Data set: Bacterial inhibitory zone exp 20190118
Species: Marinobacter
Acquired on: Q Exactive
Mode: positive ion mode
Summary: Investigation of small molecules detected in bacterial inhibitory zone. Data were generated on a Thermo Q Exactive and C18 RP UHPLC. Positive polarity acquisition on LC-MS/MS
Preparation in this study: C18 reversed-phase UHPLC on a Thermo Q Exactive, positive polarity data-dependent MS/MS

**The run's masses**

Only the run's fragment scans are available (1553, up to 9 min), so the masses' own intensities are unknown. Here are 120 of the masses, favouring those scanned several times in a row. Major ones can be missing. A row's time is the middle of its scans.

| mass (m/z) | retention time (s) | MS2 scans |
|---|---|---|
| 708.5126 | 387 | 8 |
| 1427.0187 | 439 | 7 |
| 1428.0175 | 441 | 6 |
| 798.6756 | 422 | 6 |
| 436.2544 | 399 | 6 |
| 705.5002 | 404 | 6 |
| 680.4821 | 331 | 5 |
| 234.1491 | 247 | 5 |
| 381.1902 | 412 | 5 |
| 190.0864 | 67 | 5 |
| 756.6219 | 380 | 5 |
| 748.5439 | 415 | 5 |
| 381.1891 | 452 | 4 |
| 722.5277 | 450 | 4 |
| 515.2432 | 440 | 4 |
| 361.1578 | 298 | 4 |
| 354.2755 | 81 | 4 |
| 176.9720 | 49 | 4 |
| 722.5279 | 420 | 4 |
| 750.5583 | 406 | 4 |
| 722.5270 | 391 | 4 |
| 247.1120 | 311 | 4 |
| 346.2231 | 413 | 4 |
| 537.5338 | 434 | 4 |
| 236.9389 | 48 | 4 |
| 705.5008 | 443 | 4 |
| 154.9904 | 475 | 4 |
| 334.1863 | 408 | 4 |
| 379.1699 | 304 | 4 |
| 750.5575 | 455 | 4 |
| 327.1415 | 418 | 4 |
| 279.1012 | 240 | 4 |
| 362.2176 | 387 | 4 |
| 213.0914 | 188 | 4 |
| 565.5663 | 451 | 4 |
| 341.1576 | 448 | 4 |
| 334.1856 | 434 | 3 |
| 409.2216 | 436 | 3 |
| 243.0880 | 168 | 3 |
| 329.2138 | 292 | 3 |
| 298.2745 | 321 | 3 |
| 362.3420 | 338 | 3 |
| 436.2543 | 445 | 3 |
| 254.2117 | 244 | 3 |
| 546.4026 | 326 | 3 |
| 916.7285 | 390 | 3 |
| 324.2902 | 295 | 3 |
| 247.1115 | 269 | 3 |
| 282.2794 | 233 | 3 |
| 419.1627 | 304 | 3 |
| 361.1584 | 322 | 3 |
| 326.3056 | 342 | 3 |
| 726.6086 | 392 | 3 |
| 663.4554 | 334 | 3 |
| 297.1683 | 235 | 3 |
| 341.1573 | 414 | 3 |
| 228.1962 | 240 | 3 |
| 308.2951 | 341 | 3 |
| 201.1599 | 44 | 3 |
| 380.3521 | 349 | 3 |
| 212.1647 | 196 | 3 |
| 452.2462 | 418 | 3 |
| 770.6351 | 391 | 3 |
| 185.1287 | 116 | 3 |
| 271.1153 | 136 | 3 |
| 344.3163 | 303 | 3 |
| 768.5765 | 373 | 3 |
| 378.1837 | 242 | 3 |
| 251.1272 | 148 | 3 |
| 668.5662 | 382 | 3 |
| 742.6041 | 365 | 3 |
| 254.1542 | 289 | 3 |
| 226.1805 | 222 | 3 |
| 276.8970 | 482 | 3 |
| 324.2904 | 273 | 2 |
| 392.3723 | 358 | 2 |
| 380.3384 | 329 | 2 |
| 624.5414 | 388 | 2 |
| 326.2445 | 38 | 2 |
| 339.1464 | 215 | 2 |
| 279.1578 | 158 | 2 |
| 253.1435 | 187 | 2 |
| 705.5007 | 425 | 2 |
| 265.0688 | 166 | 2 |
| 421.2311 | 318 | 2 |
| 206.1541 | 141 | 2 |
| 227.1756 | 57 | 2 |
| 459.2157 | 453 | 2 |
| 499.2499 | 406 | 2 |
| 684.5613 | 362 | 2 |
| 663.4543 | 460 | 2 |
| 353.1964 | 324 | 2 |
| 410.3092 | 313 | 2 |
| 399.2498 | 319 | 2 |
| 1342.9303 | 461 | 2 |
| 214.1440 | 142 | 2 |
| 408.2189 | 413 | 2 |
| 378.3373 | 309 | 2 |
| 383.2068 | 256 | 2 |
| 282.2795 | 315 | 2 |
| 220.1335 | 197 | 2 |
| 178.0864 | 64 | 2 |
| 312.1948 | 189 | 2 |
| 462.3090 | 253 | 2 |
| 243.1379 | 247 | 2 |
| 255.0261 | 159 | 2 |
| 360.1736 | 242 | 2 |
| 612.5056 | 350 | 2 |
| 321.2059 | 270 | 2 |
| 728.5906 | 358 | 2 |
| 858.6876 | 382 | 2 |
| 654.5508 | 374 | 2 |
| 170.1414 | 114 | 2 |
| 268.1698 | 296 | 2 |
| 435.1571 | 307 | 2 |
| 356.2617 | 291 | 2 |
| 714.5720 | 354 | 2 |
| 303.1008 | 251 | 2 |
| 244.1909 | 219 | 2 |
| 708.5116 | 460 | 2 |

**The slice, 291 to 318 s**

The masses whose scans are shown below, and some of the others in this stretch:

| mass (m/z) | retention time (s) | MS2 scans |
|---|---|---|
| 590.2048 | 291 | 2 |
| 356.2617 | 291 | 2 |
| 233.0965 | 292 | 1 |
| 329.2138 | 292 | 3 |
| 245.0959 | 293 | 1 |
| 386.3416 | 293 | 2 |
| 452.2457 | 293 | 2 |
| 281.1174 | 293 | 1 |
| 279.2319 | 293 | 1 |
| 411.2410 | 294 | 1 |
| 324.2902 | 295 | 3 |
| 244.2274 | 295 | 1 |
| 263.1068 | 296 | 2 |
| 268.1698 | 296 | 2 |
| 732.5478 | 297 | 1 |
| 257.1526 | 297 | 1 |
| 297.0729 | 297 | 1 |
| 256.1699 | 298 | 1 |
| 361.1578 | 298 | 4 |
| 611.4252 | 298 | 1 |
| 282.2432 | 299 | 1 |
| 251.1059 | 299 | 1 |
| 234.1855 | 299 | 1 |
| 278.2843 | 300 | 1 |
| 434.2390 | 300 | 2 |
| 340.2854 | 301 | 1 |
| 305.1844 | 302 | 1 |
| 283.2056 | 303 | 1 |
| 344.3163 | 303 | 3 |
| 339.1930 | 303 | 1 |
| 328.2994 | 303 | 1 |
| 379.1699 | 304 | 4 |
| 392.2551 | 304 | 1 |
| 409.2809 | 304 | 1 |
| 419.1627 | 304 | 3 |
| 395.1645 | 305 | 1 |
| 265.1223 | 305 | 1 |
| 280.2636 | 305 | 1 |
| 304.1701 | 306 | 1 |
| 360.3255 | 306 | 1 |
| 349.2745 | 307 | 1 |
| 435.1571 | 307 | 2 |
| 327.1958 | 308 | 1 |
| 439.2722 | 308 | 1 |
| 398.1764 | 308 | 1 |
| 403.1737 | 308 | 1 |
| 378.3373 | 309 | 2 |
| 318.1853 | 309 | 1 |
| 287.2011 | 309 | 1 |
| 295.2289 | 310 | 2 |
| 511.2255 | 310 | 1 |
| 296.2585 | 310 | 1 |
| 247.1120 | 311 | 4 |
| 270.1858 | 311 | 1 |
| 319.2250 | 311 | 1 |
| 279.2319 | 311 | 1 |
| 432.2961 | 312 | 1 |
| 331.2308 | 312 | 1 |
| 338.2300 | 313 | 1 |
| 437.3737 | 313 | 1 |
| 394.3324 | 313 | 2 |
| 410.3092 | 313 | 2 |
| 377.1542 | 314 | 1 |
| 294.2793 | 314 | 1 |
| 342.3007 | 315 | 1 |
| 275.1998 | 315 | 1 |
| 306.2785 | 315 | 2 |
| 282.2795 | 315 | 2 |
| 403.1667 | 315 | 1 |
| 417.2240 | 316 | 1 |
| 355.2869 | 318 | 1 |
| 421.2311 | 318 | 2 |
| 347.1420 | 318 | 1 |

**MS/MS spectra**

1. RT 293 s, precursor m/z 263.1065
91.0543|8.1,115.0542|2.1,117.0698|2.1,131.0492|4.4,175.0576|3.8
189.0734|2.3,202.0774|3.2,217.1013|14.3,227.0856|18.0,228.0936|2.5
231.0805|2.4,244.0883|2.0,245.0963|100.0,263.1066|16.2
Composition C18H15O2+; not identified further.
Peak assignments: 91.0543 C7H7+ (C11H8O2 lost) | 131.0492 C9H7O+ (C9H8O lost) | 217.1013 C17H13+ (CH2O2 lost) | 227.0856 C18H11+ (2 H2O lost) | 245.0963 C18H13O+ (H2O lost) | 263.1066 C18H15O2+ (precursor)

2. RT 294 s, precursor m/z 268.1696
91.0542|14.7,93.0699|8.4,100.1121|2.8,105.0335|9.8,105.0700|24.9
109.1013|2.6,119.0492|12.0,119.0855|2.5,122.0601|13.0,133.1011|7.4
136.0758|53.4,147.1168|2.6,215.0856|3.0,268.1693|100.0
Ion C18H22NO+, likely [M+H]+ of C18H21NO; structure open. Class: Benzene and substituted derivatives.
Peak assignments: 91.0542 C7H7+ (C11H15NO lost) | 93.0699 C7H9+ (C11H13NO lost) | 100.1121 C6H14N+ (C12H8O lost) | 105.0335 C7H5O+ (C11H17N lost) | 105.0700 C8H9+ (C10H13NO lost) | 109.1013 C8H13+ (C10H9NO lost) | 119.0492 C8H7O+ (C10H15N lost) | 119.0855 C9H11+ (C9H11NO lost) | 122.0601 C7H8NO+ (C11H14 lost) | 133.1011 C10H13+ (C8H9NO lost) | 136.0758 C8H10NO+ (C10H12 lost) | 147.1168 C11H15+ (C7H7NO lost) | 268.1693 C18H22NO+ (precursor)

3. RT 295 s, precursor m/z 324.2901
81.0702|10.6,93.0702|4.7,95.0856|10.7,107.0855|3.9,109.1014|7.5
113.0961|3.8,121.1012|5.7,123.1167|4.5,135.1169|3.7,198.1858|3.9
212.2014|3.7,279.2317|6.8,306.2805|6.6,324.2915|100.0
Composition C20H38NO2+; not identified further.
Peak assignments: 81.0702 C6H9+ | 93.0702 C7H9+ | 95.0856 C7H11+ | 107.0855 C8H11+ | 109.1014 C8H13+ | 113.0961 C7H13O+ | 121.1012 C9H13+ | 123.1167 C9H15+ | 135.1169 C10H15+ (C10H23NO2 lost) | 198.1858 C12H24NO+ (C8H14O lost) | 212.2014 C13H26NO+ (C7H12O lost) | 279.2317 C18H31O2+ (C2H7N lost) | 306.2805 C20H36NO+ (H2O lost) | 324.2915 C20H38NO2+ (precursor)

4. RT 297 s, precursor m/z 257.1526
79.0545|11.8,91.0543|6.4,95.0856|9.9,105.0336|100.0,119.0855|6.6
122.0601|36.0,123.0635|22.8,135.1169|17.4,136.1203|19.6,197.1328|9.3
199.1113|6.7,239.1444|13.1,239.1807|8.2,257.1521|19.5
Ion C17H21O2+, likely [M+H]+ of C17H20O2; structure open.
Peak assignments: 79.0545 C6H7+ (C11H14O2 lost) | 91.0543 C7H7+ (C10H14O2 lost) | 95.0856 C7H11+ (C10H10O2 lost) | 105.0336 C7H5O+ (C10H16O lost) | 119.0855 C9H11+ (C8H10O2 lost) | 135.1169 C10H15+ (C7H6O2 lost) | 197.1328 C15H17+ (C2H4O2 lost) | 199.1113 C14H15O+ (C3H6O lost) | 239.1444 C17H19O+ (H2O lost) | 257.1521 C17H21O2+ (precursor)

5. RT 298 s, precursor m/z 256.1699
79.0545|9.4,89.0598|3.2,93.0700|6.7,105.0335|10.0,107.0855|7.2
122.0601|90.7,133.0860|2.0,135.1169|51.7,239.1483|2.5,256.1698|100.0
Composition C17H22NO+; not identified further. Class: Benzene and substituted derivatives.
Peak assignments: 79.0545 C6H7+ (C11H15NO lost) | 93.0700 C7H9+ (C10H13NO lost) | 105.0335 C7H5O+ (C10H17N lost) | 107.0855 C8H11+ (C9H11NO lost) | 122.0601 C7H8NO+ (C10H14 lost) | 135.1169 C10H15+ (C7H7NO lost) | 256.1698 C17H22NO+ (precursor)

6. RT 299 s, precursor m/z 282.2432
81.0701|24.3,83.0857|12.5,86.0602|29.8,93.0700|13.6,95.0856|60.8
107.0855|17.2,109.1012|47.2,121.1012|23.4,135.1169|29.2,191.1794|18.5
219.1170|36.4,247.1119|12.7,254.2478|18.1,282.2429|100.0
Composition C17H32NO2+; not identified further.
Peak assignments: 81.0701 C6H9+ | 83.0857 C6H11+ (C11H21NO2 lost) | 86.0602 C4H8NO+ (C13H24O lost) | 93.0700 C7H9+ (C10H23NO2 lost) | 95.0856 C7H11+ (C10H21NO2 lost) | 107.0855 C8H11+ (C9H21NO2 lost) | 109.1012 C8H13+ (C9H19NO2 lost) | 121.1012 C9H13+ (C8H19NO2 lost) | 135.1169 C10H15+ (C7H17NO2 lost) | 191.1794 C14H23+ (C3H9NO2 lost) | 254.2478 C16H32NO+ (CO lost) | 282.2429 C17H32NO2+ (precursor)

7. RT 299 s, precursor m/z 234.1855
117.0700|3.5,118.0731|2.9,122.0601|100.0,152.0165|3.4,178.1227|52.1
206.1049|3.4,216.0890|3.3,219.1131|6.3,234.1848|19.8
Ion C15H24NO+, likely [M+H]+ of C15H23NO; structure open.
Peak assignments: 122.0601 C7H8NO+ (C8H16 lost) | 178.1227 C11H16NO+ (C4H8 lost) | 234.1848 C15H24NO+ (precursor)

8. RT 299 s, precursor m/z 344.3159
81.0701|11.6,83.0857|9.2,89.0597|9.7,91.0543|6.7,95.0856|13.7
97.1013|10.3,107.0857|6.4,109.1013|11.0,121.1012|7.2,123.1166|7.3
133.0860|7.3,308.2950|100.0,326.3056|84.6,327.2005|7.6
Ion C20H42NO3+, likely [M+H]+ of C20H41NO3; structure open.
Peak assignments: 81.0701 C6H9+ | 83.0857 C6H11+ | 91.0543 C7H7+ | 95.0856 C7H11+ | 97.1013 C7H13+ | 107.0857 C8H11+ | 109.1013 C8H13+ | 121.1012 C9H13+ | 123.1166 C9H15+ | 308.2950 C20H38NO+ (2 H2O lost) | 326.3056 C20H40NO2+ (H2O lost)

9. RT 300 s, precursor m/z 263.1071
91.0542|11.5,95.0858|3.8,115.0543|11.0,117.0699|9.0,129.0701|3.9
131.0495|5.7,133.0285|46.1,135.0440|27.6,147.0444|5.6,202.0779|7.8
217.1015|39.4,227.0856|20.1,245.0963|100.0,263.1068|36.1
Composition C18H15O2+; not identified further.
Peak assignments: 91.0542 C7H7+ (C11H8O2 lost) | 115.0543 C9H7+ (C9H8O2 lost) | 117.0699 C9H9+ (C9H6O2 lost) | 131.0495 C9H7O+ (C9H8O lost) | 133.0285 C8H5O2+ (C10H10 lost) | 135.0440 C8H7O2+ (C10H8 lost) | 147.0444 C9H7O2+ (C9H8 lost) | 217.1015 C17H13+ (CH2O2 lost) | 227.0856 C18H11+ (2 H2O lost) | 245.0963 C18H13O+ (H2O lost) | 263.1068 C18H15O2+ (precursor)

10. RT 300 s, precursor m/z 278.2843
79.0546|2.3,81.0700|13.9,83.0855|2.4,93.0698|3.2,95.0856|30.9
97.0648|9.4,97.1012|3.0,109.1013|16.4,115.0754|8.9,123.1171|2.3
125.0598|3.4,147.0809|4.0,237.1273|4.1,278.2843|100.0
Composition C19H36N+; not identified further.
Peak assignments: 79.0546 C6H7+ (C13H29N lost) | 81.0700 C6H9+ (C13H27N lost) | 83.0855 C6H11+ (C13H25N lost) | 93.0698 C7H9+ (C12H27N lost) | 95.0856 C7H11+ (C12H25N lost) | 97.1012 C7H13+ (C12H23N lost) | 109.1013 C8H13+ (C11H23N lost) | 123.1171 C9H15+ (C10H21N lost) | 278.2843 C19H36N+ (precursor)

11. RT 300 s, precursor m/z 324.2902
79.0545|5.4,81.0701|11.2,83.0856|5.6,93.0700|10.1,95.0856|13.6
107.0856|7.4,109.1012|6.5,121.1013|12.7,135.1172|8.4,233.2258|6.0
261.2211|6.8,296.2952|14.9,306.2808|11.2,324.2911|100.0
Composition C20H38NO2+; not identified further.
Peak assignments: 79.0545 C6H7+ | 81.0701 C6H9+ | 83.0856 C6H11+ | 93.0700 C7H9+ | 95.0856 C7H11+ | 107.0856 C8H11+ | 109.1012 C8H13+ | 121.1013 C9H13+ | 135.1172 C10H15+ (C10H23NO2 lost) | 233.2258 C17H29+ (C3H9NO2 lost) | 261.2211 C18H29O+ | 296.2952 C19H38NO+ (CO lost) | 306.2808 C20H36NO+ (H2O lost) | 324.2911 C20H38NO2+ (precursor)

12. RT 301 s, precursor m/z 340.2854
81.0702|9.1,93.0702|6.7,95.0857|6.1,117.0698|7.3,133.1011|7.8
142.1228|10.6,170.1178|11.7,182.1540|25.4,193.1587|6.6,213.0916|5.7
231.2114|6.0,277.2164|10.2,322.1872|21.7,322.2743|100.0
Ion C20H38NO3+, likely [M+H]+ of C20H37NO3; structure open.
Peak assignments: 81.0702 C6H9+ | 93.0702 C7H9+ | 95.0857 C7H11+ | 117.0698 C9H9+ | 133.1011 C10H13+ | 142.1228 C8H16NO+ (C12H22O2 lost) | 170.1178 C9H16NO2+ (C11H22O lost) | 182.1540 C11H20NO+ (C9H18O2 lost) | 193.1587 C13H21O+ (C7H17NO2 lost) | 231.2114 C17H27+ | 277.2164 C18H29O2+ | 322.2743 C20H36NO2+ (H2O lost)

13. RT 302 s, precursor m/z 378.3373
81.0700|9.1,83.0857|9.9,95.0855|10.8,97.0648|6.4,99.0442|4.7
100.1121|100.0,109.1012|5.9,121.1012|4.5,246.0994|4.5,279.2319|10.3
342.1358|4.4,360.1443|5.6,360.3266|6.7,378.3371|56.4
Ion C24H44NO2+, likely [M+H]+ of C24H43NO2; structure open.
Peak assignments: 81.0700 C6H9+ | 83.0857 C6H11+ | 95.0855 C7H11+ | 97.0648 C6H9O+ | 99.0442 C5H7O2+ | 100.1121 C6H14N+ | 109.1012 C8H13+ | 121.1012 C9H13+ | 279.2319 C18H31O2+ (C6H13N lost) | 360.3266 C24H42NO+ (H2O lost) | 378.3371 C24H44NO2+ (precursor)

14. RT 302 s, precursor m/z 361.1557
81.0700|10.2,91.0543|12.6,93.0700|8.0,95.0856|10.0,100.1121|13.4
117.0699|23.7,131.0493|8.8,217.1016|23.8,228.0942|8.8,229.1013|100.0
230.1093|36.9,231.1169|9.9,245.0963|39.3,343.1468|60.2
C20H26O4P+ fits the precursor's mass; [M+H]+ of C20H25O4P. Structure not assigned.
Peak assignments: 81.0700 C6H9+ | 91.0543 C7H7+ | 93.0700 C7H9+ | 95.0856 C7H11+ | 117.0699 C9H9+ | 131.0493 C9H7O+ | 217.1016 C17H13+ | 229.1013 C18H13+ | 230.1093 C18H14+• | 231.1169 C18H15+ | 245.0963 C18H13O+ | 343.1468 C20H24O3P+ (H2O lost)

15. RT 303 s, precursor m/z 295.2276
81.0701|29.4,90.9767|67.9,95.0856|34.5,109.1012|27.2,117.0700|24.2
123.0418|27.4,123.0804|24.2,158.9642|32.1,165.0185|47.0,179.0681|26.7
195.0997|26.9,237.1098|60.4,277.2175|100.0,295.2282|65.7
Composition C18H31O3+; not identified further.
Peak assignments: 81.0701 C6H9+ | 95.0856 C7H11+ | 109.1012 C8H13+ (C10H18O3 lost) | 117.0700 C9H9+ | 123.0804 C8H11O+ (C10H20O2 lost) | 277.2175 C18H29O2+ (H2O lost) | 295.2282 C18H31O3+ (precursor)

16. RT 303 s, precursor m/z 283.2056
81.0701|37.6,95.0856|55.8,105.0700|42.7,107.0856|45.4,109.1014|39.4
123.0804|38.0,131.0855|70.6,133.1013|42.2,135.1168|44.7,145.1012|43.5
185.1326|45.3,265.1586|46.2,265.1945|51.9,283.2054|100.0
Composition C20H27O+; not identified further.
Peak assignments: 81.0701 C6H9+ | 95.0856 C7H11+ (C13H16O lost) | 105.0700 C8H9+ (C12H18O lost) | 107.0856 C8H11+ (C12H16O lost) | 109.1014 C8H13+ (C12H14O lost) | 123.0804 C8H11O+ (C12H16 lost) | 131.0855 C10H11+ (C10H16O lost) | 133.1013 C10H13+ (C10H14O lost) | 135.1168 C10H15+ (C10H12O lost) | 145.1012 C11H13+ (C9H14O lost) | 185.1326 C14H17+ (C6H10O lost) | 265.1945 C20H25+ (H2O lost) | 283.2054 C20H27O+ (precursor)

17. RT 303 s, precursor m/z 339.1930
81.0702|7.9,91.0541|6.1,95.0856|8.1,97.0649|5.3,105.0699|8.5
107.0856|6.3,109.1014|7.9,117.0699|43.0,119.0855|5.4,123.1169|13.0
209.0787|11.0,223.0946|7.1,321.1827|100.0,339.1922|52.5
Ion C20H28NaO3+, likely [M+Na]+ of C20H28O3; structure open.
Peak assignments: 81.0702 C6H9+ | 91.0541 C7H7+ | 95.0856 C7H11+ | 97.0649 C6H9O+ | 105.0699 C8H9+ | 107.0856 C8H11+ | 109.1014 C8H13+ | 117.0699 C9H9+ | 119.0855 C9H11+ | 123.1169 C9H15+ | 321.1827 C20H26NaO2+ (H2O lost) | 339.1922 C20H28NaO3+ (precursor)

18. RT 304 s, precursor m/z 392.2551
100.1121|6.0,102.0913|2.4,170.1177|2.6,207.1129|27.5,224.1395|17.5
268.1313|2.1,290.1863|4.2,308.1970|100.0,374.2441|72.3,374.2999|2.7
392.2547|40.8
Composition C21H34N3O4+; not identified further. Class: Benzene and substituted derivatives.
Peak assignments: 100.1121 C6H14N+ | 207.1129 C11H15N2O2+ (C10H19NO2 lost) | 224.1395 C11H18N3O2+ (C10H16O2 lost) | 290.1863 C16H24N3O2+ (C5H10O2 lost) | 308.1970 C16H26N3O3+ (C5H8O lost) | 374.2441 C21H32N3O3+ (H2O lost) | 392.2547 C21H34N3O4+ (precursor)

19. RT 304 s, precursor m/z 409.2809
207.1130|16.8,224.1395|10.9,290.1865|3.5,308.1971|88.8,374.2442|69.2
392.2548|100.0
Ion formula probably C21H37N4O4+.
Peak assignments: 207.1130 C11H15N2O2+ | 224.1395 C11H18N3O2+ (C10H19NO2 lost) | 308.1971 C16H26N3O3+ (C5H11NO lost) | 374.2442 C21H32N3O3+ (H2O + NH3 lost) | 392.2548 C21H34N3O4+ (NH3 lost)

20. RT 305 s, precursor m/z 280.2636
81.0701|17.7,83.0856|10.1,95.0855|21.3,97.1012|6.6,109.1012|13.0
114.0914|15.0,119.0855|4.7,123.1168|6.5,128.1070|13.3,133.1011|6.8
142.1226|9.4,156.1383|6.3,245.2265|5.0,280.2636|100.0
Composition C18H34NO+; not identified further.
Peak assignments: 81.0701 C6H9+ (C12H25NO lost) | 83.0856 C6H11+ (C12H23NO lost) | 95.0855 C7H11+ (C11H23NO lost) | 97.1012 C7H13+ (C11H21NO lost) | 109.1012 C8H13+ (C10H21NO lost) | 114.0914 C6H12NO+ (C12H22 lost) | 119.0855 C9H11+ | 123.1168 C9H15+ (C9H19NO lost) | 128.1070 C7H14NO+ (C11H20 lost) | 133.1011 C10H13+ | 142.1226 C8H16NO+ (C10H18 lost) | 156.1383 C9H18NO+ (C9H16 lost) | 245.2265 C18H29+ (H2O + NH3 lost) | 280.2636 C18H34NO+ (precursor)

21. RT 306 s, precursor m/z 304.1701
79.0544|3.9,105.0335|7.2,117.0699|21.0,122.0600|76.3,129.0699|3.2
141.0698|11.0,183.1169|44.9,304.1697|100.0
Ion C21H22NO+, likely [M+H]+ of C21H21NO; structure open.
Peak assignments: 79.0544 C6H7+ | 105.0335 C7H5O+ (C14H17N lost) | 117.0699 C9H9+ (C12H13NO lost) | 122.0600 C7H8NO+ (C14H14 lost) | 129.0699 C10H9+ (C11H13NO lost) | 141.0698 C11H9+ (C10H13NO lost) | 183.1169 C14H15+ (C7H7NO lost) | 304.1697 C21H22NO+ (precursor)

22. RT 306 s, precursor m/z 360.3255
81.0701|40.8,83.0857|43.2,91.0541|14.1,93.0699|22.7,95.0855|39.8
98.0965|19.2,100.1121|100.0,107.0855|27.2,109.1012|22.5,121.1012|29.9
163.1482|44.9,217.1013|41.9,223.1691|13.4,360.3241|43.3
Elutes with scan 13, and together they fit one molecule, C24H43NO2, as [M+H]+ there and [M+H-H2O]+ here. That would make the ion C24H42NO+.
Peak assignments: 81.0701 C6H9+ | 83.0857 C6H11+ | 91.0541 C7H7+ | 93.0699 C7H9+ | 95.0855 C7H11+ | 98.0965 C6H12N+ | 100.1121 C6H14N+ | 107.0855 C8H11+ | 109.1012 C8H13+ | 121.1012 C9H13+ | 163.1482 C12H19+ (C12H23NO lost) | 360.3241 C24H42NO+ (precursor)

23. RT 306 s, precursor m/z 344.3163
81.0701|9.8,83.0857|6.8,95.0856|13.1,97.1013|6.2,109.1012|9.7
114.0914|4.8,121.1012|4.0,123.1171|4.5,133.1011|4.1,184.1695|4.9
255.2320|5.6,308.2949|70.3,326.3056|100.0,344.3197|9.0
Ion C20H42NO3+, likely [M+H]+ of C20H41NO3; structure open.
Peak assignments: 81.0701 C6H9+ | 83.0857 C6H11+ | 95.0856 C7H11+ | 97.1013 C7H13+ | 109.1012 C8H13+ | 114.0914 C6H12NO+ | 121.1012 C9H13+ | 123.1171 C9H15+ | 133.1011 C10H13+ | 184.1695 C11H22NO+ (C9H20O2 lost) | 255.2320 C16H31O2+ (C4H11NO lost) | 308.2949 C20H38NO+ (2 H2O lost) | 326.3056 C20H40NO2+ (H2O lost) | 344.3197 C20H42NO3+ (precursor)

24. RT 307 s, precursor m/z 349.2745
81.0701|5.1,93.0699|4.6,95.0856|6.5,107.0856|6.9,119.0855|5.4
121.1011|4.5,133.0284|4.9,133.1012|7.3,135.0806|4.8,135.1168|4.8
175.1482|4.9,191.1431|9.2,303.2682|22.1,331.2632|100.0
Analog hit: FA 18:3 | [M+H-H2O]+ | delta +88.0524 | +C4H8O2. (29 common, 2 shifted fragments) That gives C22H37O3+. Treat the relationship as a lead only.
Peak assignments: 81.0701 C6H9+ | 93.0699 C7H9+ | 95.0856 C7H11+ | 107.0856 C8H11+ | 119.0855 C9H11+ | 121.1011 C9H13+ | 133.1012 C10H13+ | 135.0806 C9H11O+ | 135.1168 C10H15+ | 175.1482 C13H19+ (C9H18O3 lost) | 331.2632 C22H35O2+ (H2O lost)

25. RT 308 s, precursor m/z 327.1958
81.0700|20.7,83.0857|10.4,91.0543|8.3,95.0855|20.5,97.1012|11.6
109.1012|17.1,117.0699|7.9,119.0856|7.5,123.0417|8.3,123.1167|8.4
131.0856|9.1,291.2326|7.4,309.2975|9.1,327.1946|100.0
Ion formula probably C21H27O3+.
Peak assignments: 81.0700 C6H9+ | 83.0857 C6H11+ | 91.0543 C7H7+ | 95.0855 C7H11+ | 97.1012 C7H13+ | 109.1012 C8H13+ | 117.0699 C9H9+ | 119.0856 C9H11+ | 123.1167 C9H15+ | 131.0856 C10H11+ (C11H16O3 lost) | 327.1946 C21H27O3+ (precursor)

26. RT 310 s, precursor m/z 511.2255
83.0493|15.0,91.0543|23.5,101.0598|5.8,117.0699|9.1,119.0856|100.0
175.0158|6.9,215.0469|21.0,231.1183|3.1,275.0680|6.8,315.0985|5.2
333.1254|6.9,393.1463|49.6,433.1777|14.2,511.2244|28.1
Ion formula probably C29H36O6P+.
Structure candidates for C29H35O6P [M+H]+, most likely first: CC(C)(c1ccccc1)c1ccc(OP2(=O)OCC(CO)(CO)CO2)c(C(C)(C)c2ccccc2)c1 (in silico) 10% | something else 90%
Peak assignments: 83.0493 C5H7O+ | 91.0543 C7H7+ | 101.0598 C5H9O2+ | 117.0699 C9H9+ | 119.0856 C9H11+ | 175.0158 C6H8O4P+ | 215.0469 C9H12O4P+ | 275.0680 C11H16O6P+ | 315.0985 C14H20O6P+ (C15H16 lost) | 333.1254 C18H22O4P+ (C11H14O2 lost) | 393.1463 C20H26O6P+ (C9H10 lost) | 433.1777 C23H30O6P+ (C6H6 lost) | 511.2244 C29H36O6P+ (precursor)

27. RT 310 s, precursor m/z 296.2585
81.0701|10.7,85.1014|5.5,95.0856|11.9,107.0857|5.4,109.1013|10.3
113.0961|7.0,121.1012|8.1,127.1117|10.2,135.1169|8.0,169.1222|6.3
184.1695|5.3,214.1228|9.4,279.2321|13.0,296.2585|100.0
Composition C18H34NO2+; not identified further.
Peak assignments: 81.0701 C6H9+ | 85.1014 C6H13+ | 95.0856 C7H11+ | 107.0857 C8H11+ (C10H23NO2 lost) | 109.1013 C8H13+ (C10H21NO2 lost) | 113.0961 C7H13O+ (C11H21NO lost) | 121.1012 C9H13+ (C9H21NO2 lost) | 127.1117 C8H15O+ (C10H19NO lost) | 135.1169 C10H15+ (C8H19NO2 lost) | 169.1222 C10H17O2+ (C8H17N lost) | 184.1695 C11H22NO+ (C7H12O lost) | 279.2321 C18H31O2+ (NH3 lost) | 296.2585 C18H34NO2+ (precursor)

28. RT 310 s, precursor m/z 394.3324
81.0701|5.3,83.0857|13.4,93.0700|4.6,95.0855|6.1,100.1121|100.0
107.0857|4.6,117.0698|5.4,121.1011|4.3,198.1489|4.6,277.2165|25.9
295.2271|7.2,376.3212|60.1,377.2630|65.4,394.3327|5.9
Ion C24H44NO3+, likely [M+H]+ of C24H43NO3; structure open.
Peak assignments: 81.0701 C6H9+ | 83.0857 C6H11+ | 93.0700 C7H9+ | 95.0855 C7H11+ | 100.1121 C6H14N+ | 107.0857 C8H11+ | 117.0698 C9H9+ | 121.1011 C9H13+ | 198.1489 C11H20NO2+ (C13H24O lost) | 277.2165 C18H29O2+ (C6H15NO lost) | 295.2271 C18H31O3+ (C6H13N lost) | 376.3212 C24H42NO2+ (H2O lost) | 394.3327 C24H44NO3+ (precursor)

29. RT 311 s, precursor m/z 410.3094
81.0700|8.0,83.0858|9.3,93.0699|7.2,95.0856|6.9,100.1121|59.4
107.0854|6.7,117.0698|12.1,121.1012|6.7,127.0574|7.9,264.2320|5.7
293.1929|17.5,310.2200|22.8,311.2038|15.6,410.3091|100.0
C24H44NO2S+ fits the precursor's mass; [M+H]+ of C24H43NO2S. Structure not assigned.
Peak assignments: 81.0700 C6H9+ | 83.0858 C6H11+ | 93.0699 C7H9+ | 95.0856 C7H11+ | 100.1121 C6H14N+ | 107.0854 C8H11+ | 117.0698 C9H9+ | 121.1012 C9H13+ | 127.0574 C7H11S+ | 264.2320 C17H30NO+ (C7H14OS lost) | 293.1929 C18H29OS+ (C6H15NO lost) | 310.2200 C18H32NOS+ (C6H12O lost) | 311.2038 C18H31O2S+ (C6H13N lost) | 410.3091 C24H44NO2S+ (precursor)

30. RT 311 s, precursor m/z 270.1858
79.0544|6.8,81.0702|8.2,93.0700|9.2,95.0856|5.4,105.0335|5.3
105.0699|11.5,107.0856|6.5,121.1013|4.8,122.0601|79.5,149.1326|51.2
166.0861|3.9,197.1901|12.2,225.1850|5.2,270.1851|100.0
Ion C18H24NO+, likely [M+H]+ of C18H23NO; structure open.
Peak assignments: 79.0544 C6H7+ (C12H17NO lost) | 81.0702 C6H9+ (C12H15NO lost) | 93.0700 C7H9+ (C11H15NO lost) | 95.0856 C7H11+ (C11H13NO lost) | 105.0335 C7H5O+ (C11H19N lost) | 105.0699 C8H9+ (C10H15NO lost) | 107.0856 C8H11+ (C10H13NO lost) | 121.1013 C9H13+ (C9H11NO lost) | 122.0601 C7H8NO+ (C11H16 lost) | 149.1326 C11H17+ (C7H7NO lost) | 270.1851 C18H24NO+ (precursor)

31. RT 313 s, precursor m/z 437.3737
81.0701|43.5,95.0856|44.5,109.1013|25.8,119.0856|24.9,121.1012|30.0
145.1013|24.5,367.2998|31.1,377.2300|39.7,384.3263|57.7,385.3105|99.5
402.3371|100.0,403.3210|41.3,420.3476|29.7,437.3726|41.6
Formula C26H48N2O3 ([M+H]+), rings plus double bonds: 4. No structure assigned.
Peak assignments: 81.0701 C6H9+ | 95.0856 C7H11+ | 109.1013 C8H13+ | 119.0856 C9H11+ | 121.1012 C9H13+ | 145.1013 C11H13+ | 384.3263 C26H42NO+ (2 H2O + NH3 lost) | 402.3371 C26H44NO2+ (H2O + NH3 lost) | 420.3476 C26H46NO3+ (NH3 lost) | 437.3726 C26H49N2O3+ (precursor)

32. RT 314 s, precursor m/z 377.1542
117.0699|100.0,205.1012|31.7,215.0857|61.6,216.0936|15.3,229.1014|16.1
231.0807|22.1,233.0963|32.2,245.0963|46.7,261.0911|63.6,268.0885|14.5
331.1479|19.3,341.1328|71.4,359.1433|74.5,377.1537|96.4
Composition C27H21O2+; not identified further.
Peak assignments: 117.0699 C9H9+ | 205.1012 C16H13+ (C11H8O2 lost) | 215.0857 C17H11+ (C10H10O2 lost) | 216.0936 C17H12+• | 229.1014 C18H13+ (C9H8O2 lost) | 231.0807 C17H11O+ (C10H10O lost) | 233.0963 C17H13O+ (C10H8O lost) | 245.0963 C18H13O+ (C9H8O lost) | 261.0911 C18H13O2+ (C9H8 lost) | 268.0885 C20H12O+• | 331.1479 C26H19+ (CH2O2 lost) | 341.1328 C27H17+ (2 H2O lost) | 359.1433 C27H19O+ (H2O lost) | 377.1537 C27H21O2+ (precursor)

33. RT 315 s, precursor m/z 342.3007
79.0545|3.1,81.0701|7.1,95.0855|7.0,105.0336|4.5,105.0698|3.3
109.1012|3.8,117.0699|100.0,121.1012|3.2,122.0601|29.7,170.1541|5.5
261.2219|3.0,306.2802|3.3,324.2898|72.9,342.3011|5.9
Ion C20H40NO3+, likely [M+H]+ of C20H39NO3; structure open.
Peak assignments: 81.0701 C6H9+ | 95.0855 C7H11+ | 105.0336 C7H5O+ | 117.0699 C9H9+ | 122.0601 C7H8NO+ | 170.1541 C10H20NO+ (C10H20O2 lost) | 324.2898 C20H38NO2+ (H2O lost) | 342.3011 C20H40NO3+ (precursor)

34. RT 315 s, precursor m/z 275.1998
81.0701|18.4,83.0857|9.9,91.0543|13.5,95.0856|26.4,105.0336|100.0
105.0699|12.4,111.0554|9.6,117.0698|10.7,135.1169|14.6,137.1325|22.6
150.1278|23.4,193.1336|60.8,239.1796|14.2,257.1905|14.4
Composition C18H27O2+; not identified further.
Peak assignments: 81.0701 C6H9+ (C12H18O2 lost) | 83.0857 C6H11+ (C12H16O2 lost) | 91.0543 C7H7+ (C11H20O2 lost) | 95.0856 C7H11+ (C11H16O2 lost) | 105.0336 C7H5O+ (C11H22O lost) | 105.0699 C8H9+ (C10H18O2 lost) | 117.0698 C9H9+ (C9H18O2 lost) | 135.1169 C10H15+ (C8H12O2 lost) | 137.1325 C10H17+ (C8H10O2 lost) | 239.1796 C18H23+ (2 H2O lost) | 257.1905 C18H25O+ (H2O lost)

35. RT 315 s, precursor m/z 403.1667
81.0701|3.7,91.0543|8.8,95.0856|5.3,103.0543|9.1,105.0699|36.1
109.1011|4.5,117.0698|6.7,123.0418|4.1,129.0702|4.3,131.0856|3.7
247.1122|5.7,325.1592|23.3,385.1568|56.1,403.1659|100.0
Neutral losses: H2O to 385.1568. Ranked ion formulas (unconfirmed): C21H24FN2O5+, score 0.68; C24H23N2O4+, score 0.27. Top candidate: [M+H]+ of C21H23FN2O5. If C21H24FN2O5+: assigned product ions: 385.1568 C21H22FN2O4+, 131.0856 C10H11+, 117.0698 C9H9+, 109.1011 C8H13+, 105.0699 C8H9+, 103.0543 C8H7+, 95.0856 C7H11+, 91.0543 C7H7+, 81.0701 C6H9+.

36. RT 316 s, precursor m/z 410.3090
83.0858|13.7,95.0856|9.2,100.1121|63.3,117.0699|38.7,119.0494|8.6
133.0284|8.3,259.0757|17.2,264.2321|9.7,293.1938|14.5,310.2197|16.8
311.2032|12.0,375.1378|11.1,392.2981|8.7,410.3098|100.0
Formula C24H43NO2S ([M+H]+), rings plus double bonds: 4. No structure assigned.
Peak assignments: 83.0858 C6H11+ | 95.0856 C7H11+ | 100.1121 C6H14N+ | 117.0699 C9H9+ | 119.0494 C8H7O+ | 133.0284 C8H5O2+ | 264.2321 C17H30NO+ (C7H14OS lost) | 293.1938 C18H29OS+ (C6H15NO lost) | 310.2197 C18H32NOS+ (C6H12O lost) | 311.2032 C18H31O2S+ (C6H13N lost) | 392.2981 C24H42NOS+ (H2O lost) | 410.3098 C24H44NO2S+ (precursor)

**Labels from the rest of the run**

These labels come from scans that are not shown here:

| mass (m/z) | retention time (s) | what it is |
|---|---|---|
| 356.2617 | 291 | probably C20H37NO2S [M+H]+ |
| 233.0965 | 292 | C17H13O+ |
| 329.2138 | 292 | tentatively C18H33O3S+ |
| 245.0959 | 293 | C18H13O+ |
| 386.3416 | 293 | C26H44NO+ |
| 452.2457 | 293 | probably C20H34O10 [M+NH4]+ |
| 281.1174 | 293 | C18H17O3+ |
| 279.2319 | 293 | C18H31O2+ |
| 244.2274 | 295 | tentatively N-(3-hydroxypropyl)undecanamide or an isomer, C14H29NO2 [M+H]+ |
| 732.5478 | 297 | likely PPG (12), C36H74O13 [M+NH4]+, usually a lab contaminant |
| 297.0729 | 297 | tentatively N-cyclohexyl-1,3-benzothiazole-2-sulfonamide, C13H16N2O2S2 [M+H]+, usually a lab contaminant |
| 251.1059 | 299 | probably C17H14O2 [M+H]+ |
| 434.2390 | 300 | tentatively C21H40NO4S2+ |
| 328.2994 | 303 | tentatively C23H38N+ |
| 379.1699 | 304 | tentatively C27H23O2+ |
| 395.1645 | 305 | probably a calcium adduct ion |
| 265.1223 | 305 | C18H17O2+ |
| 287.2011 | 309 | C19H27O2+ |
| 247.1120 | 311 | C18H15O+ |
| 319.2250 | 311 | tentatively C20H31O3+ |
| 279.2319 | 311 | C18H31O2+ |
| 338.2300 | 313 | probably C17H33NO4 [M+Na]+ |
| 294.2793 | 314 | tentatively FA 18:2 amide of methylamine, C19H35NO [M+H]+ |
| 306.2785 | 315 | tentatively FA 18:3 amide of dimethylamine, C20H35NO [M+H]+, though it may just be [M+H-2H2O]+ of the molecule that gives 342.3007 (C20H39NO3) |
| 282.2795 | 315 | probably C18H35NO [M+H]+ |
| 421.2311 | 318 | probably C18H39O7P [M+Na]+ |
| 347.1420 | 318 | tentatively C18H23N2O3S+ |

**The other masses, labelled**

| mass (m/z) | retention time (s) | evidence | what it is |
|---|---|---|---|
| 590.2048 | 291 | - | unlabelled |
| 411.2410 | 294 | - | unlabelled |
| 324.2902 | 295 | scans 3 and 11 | C20H38NO2+ |
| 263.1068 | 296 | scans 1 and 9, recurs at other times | C18H15O2+ (perhaps background, or a peak's tail) |
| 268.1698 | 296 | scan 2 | probably C18H21NO [M+H]+ |
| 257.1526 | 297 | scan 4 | probably C17H20O2 [M+H]+ |
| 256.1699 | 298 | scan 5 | C17H22NO+ |
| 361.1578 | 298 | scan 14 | probably C20H25O4P [M+H]+ |
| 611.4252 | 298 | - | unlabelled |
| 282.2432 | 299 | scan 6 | C17H32NO2+ |
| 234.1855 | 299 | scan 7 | probably C15H23NO [M+H]+ |
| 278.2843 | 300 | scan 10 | C19H36N+ |
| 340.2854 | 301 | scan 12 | probably C20H37NO3 [M+H]+ |
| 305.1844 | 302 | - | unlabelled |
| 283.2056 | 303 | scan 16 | C20H27O+ |
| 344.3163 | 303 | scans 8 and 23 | probably C20H41NO3 [M+H]+ |
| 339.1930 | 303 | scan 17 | probably C20H28O3 [M+Na]+ |
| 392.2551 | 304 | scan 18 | C21H34N3O4+ |
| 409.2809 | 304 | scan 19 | tentatively C21H37N4O4+ |
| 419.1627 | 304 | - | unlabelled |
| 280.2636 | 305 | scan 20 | C18H34NO+ |
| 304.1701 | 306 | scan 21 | probably C21H21NO [M+H]+ |
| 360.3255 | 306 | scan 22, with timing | probably [M+H-H2O]+ of the molecule that gives 378.3373 (C24H43NO2) |
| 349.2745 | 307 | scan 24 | C22H37O3+ |
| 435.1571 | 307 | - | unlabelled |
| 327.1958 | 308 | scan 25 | tentatively C21H27O3+ |
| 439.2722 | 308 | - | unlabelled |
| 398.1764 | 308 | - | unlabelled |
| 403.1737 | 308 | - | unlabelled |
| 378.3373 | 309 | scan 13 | probably C24H43NO2 [M+H]+ |
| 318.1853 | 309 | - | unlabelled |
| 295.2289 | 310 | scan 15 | C18H31O3+ |
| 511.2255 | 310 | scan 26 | tentatively C29H36O6P+ |
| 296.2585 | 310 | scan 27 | C18H34NO2+ |
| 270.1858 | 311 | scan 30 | probably C18H23NO [M+H]+ |
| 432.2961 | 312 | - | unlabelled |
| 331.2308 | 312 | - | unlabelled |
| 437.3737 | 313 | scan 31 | probably C26H48N2O3 [M+H]+ |
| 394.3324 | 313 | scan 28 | probably C24H43NO3 [M+H]+ |
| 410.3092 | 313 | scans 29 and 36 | probably C24H43NO2S [M+H]+ |
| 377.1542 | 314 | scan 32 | C27H21O2+ |
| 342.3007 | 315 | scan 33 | probably C20H39NO3 [M+H]+ |
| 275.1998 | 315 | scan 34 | C18H27O2+ |
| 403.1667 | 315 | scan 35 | unlabelled |
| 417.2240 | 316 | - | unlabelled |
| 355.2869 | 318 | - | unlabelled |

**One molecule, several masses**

- At 309 s, 2 masses probably come from one molecule, C24H43NO2: 378.3373 [M+H]+ and 360.3255 [M+H-H2O]+.